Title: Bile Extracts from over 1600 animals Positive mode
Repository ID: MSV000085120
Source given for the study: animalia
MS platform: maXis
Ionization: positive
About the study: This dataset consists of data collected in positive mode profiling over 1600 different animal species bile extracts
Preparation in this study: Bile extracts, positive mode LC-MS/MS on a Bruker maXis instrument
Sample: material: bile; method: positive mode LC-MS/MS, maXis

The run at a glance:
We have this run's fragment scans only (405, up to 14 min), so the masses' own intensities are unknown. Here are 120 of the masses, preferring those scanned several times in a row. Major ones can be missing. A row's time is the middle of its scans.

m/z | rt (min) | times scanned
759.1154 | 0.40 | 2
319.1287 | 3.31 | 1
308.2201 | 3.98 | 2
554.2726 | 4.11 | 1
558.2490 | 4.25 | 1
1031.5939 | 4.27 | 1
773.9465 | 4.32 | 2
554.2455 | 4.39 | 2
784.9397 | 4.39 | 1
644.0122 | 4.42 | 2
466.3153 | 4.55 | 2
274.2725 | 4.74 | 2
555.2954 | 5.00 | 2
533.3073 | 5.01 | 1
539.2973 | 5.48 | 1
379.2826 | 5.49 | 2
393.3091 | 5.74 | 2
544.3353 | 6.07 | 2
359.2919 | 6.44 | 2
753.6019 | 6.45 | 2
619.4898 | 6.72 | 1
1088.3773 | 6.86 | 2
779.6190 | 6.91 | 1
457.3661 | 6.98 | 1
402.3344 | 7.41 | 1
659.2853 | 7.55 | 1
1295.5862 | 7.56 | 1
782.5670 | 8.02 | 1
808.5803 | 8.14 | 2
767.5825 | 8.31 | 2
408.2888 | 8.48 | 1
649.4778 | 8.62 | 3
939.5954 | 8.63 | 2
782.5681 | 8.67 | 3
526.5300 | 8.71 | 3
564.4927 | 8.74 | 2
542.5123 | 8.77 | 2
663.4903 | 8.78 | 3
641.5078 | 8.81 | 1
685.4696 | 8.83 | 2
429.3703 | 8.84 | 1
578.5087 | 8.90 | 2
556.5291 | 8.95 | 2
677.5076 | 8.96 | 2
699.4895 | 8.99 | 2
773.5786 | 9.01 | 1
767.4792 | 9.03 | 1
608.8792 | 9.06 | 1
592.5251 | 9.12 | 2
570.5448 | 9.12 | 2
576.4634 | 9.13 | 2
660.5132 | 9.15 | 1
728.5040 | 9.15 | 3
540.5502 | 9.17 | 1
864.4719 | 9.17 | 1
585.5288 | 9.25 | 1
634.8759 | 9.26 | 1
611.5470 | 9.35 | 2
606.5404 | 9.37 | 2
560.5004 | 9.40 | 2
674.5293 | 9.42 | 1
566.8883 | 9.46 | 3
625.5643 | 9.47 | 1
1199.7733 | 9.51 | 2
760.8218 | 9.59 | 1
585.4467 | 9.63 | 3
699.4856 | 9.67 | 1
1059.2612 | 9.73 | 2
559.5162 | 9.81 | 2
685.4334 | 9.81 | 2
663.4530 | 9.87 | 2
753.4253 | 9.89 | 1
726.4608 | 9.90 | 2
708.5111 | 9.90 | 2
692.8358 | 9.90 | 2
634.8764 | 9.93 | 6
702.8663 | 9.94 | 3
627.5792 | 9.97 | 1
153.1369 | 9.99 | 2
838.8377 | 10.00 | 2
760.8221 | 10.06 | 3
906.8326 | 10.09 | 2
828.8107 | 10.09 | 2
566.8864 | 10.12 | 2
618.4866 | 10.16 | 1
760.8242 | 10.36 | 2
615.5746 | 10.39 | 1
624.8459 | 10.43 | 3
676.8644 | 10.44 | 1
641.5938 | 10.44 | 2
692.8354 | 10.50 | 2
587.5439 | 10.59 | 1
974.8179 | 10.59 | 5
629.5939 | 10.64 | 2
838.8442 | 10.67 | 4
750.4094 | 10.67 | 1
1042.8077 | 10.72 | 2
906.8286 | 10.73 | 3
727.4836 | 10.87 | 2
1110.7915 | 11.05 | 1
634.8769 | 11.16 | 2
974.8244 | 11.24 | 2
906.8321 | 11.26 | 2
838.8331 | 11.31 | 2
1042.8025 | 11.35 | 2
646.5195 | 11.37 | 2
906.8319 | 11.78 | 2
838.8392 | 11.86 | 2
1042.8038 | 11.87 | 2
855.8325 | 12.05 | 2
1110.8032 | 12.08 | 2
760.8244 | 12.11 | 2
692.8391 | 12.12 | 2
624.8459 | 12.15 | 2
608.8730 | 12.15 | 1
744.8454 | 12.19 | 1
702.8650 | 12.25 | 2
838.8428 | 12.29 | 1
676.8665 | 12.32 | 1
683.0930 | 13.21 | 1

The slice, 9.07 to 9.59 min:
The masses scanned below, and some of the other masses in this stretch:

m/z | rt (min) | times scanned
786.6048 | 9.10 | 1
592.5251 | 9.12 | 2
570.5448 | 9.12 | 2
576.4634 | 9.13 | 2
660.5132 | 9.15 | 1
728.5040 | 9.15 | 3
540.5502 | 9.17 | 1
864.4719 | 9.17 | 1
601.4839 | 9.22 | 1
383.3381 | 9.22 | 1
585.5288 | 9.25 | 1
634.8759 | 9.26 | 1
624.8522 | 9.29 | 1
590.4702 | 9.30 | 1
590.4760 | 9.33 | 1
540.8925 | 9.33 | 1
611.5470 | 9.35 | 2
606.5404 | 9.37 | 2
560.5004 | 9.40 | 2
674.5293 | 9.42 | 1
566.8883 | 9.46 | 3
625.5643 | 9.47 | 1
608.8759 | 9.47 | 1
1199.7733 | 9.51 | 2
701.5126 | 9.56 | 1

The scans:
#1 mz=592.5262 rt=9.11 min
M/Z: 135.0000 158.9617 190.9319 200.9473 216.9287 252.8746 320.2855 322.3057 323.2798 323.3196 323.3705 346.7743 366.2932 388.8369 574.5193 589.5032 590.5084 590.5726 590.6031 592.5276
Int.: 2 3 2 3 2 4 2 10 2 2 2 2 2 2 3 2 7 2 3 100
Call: Composition C37H70NO4+; not identified further. This scan alone may not settle the call.

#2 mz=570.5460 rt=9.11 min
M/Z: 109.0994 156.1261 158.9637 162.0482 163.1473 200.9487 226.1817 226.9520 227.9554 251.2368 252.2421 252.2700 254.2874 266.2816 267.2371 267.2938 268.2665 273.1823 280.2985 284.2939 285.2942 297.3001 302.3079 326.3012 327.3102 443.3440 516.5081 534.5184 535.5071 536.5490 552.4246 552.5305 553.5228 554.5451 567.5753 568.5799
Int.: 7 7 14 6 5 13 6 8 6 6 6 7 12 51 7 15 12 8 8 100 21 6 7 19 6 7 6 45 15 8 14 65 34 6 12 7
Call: Likely the lipid Cer 35:0;O3 (C35H71NO4, [M+H]+). Estimated probability 0.76.
Fragment ions: 553.5228 C35H69O4+ (NH3 lost) | 552.5305 C35H70NO3+ (H2O lost) | 535.5071 C35H67O3+ (H2O + NH3 lost) | 534.5184 C35H68NO2+ (2 H2O lost) | 516.5081 C35H66NO+ (3 H2O lost) | 284.2939 C18H38NO+ | 280.2985 C19H38N+ | 266.2816 C18H36N+ | 252.2700 C17H34N+ | 251.2368 C17H31O+ | 226.1817 C13H24NO2+ | 163.1473 C12H19+ | 109.0994 C8H13+

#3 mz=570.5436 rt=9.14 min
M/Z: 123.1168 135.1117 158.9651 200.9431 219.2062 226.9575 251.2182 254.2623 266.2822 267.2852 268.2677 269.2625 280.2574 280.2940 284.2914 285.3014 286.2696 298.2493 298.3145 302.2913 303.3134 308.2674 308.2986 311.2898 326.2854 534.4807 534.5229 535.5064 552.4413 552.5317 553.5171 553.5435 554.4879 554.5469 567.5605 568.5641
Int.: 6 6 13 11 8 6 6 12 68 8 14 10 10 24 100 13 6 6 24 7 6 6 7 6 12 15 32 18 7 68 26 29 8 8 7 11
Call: Composition C35H72NO4+; not identified further. Estimated probability 0.99.
Fragment ions: 553.5171 C35H69O4+ (NH3 lost) | 552.5317 C35H70NO3+ (H2O lost) | 535.5064 C35H67O3+ (H2O + NH3 lost) | 534.5229 C35H68NO2+ (2 H2O lost) | 266.2822 C18H36N+ | 123.1168 C9H15+

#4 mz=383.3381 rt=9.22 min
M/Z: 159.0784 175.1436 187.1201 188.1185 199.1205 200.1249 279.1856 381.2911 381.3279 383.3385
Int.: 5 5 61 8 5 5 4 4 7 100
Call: Best ion formula, uncertain: C26H43N2+. This scan alone may not settle the call.

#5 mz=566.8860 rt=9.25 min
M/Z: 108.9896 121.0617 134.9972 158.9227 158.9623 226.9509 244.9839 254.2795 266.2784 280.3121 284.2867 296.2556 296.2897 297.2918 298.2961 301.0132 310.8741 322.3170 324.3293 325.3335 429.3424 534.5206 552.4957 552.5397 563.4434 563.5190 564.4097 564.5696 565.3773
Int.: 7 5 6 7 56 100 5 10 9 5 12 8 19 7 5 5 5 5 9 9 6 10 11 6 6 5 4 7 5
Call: Reads as salt cluster ion. This scan alone may not settle the call. Estimated probability 0.77.

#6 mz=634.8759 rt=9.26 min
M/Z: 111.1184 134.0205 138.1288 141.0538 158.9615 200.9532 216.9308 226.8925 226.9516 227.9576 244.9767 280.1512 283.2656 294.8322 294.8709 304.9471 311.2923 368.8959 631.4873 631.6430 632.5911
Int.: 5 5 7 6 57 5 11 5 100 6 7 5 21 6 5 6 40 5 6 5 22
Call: Reads as salt cluster ion. Estimated probability 0.80.

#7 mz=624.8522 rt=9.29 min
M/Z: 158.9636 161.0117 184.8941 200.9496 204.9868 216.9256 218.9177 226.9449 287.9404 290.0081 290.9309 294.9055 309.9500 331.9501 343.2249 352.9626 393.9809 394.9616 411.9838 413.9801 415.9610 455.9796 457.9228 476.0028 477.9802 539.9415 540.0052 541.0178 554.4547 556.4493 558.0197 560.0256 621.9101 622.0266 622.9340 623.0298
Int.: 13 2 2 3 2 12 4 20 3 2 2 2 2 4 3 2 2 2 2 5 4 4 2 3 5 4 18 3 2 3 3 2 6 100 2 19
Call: Reads as inorganic or metal-containing ion. This scan alone may not settle the call. Estimated probability 0.70.

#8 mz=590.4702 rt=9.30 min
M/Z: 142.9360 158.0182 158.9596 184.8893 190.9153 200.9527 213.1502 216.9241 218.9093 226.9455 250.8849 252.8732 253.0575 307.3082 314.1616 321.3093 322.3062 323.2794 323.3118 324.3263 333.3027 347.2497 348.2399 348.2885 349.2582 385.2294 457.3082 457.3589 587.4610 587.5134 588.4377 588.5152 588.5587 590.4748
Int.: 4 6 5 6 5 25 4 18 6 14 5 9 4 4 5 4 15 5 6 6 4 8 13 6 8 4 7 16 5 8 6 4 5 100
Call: Best ion formula, uncertain: C34H65NNaO5+. This scan alone may not settle the call.

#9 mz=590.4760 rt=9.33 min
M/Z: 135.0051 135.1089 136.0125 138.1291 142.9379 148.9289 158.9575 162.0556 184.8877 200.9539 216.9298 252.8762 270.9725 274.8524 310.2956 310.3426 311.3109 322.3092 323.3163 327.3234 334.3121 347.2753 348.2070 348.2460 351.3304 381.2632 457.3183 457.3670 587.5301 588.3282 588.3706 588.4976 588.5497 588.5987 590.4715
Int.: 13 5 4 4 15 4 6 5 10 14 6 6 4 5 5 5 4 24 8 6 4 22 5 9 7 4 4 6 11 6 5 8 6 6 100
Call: Composition C34H65NNaO5+; not identified further. This scan alone may not settle the call.

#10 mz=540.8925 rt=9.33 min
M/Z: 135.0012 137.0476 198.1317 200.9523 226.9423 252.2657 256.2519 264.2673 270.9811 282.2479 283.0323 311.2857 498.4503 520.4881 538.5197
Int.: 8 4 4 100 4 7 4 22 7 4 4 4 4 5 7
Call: Reads as inorganic or metal-containing ion. This scan alone may not settle the call. Estimated probability 0.75.

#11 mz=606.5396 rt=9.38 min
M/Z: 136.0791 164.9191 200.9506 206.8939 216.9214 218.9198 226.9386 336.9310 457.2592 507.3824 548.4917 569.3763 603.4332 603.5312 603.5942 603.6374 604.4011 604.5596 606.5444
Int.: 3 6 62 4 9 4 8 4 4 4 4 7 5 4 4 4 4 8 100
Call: Composition C36H73NNaO4+; not identified further. Another ion of the same compound would help confirm this.

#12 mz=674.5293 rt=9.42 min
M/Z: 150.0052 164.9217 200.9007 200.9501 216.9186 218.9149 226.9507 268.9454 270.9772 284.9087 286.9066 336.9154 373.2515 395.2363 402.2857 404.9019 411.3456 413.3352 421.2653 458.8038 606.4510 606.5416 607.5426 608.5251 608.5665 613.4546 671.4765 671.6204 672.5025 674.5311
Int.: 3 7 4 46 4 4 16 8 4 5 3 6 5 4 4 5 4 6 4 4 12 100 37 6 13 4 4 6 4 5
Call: Best ion formula, uncertain: C39H73NNaO6+. Another ion of the same compound would help confirm this. Much of the strong signal is not assigned to this ion.

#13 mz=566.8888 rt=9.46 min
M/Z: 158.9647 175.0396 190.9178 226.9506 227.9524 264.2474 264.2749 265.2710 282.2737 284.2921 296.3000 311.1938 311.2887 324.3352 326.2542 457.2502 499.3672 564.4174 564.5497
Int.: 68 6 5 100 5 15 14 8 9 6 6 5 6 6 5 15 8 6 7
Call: Reads as salt cluster ion. Estimated probability 0.86.

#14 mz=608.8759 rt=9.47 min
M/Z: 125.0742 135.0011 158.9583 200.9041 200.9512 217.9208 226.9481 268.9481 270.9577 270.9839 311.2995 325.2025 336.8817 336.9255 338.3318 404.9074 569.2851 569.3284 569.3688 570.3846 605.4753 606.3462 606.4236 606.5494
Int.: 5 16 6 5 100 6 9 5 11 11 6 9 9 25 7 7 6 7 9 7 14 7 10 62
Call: Reads as inorganic or metal-containing ion. This scan alone may not settle the call. Estimated probability 0.78.

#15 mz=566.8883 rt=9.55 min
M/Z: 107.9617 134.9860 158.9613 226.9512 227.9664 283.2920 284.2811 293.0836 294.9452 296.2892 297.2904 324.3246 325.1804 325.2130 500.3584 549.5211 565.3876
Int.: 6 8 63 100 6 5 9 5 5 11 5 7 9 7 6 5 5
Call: Reads as salt cluster ion. Estimated probability 0.70.

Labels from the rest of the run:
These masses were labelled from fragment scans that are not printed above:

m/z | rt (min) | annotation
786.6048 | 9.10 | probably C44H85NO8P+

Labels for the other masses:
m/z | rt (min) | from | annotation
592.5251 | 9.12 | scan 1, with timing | probably C37H70NO4+, though it may just be [M+Na]+ of the molecule that gives 570.5448 (likely Cer 35:0;O3)
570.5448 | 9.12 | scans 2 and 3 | likely Cer 35:0;O3, C35H71NO4 [M+H]+
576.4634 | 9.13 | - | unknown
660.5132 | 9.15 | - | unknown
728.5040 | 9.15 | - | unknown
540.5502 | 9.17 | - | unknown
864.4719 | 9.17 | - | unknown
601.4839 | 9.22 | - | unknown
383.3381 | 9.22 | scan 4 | tentatively C26H43N2+
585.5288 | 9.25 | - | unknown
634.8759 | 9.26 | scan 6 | probably a salt cluster ion
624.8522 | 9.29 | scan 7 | probably an inorganic or metal-containing ion
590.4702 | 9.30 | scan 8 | tentatively C34H65NNaO5+
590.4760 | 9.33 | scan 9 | probably C34H65NNaO5+
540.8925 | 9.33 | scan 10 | probably an inorganic or metal-containing ion
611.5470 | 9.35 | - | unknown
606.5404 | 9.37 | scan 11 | probably C36H73NNaO4+
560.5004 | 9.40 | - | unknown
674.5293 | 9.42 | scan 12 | tentatively C39H73NNaO6+ (the spectrum may be mixed)
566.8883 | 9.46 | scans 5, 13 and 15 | probably a salt cluster ion
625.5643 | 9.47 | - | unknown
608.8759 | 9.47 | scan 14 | probably an inorganic or metal-containing ion
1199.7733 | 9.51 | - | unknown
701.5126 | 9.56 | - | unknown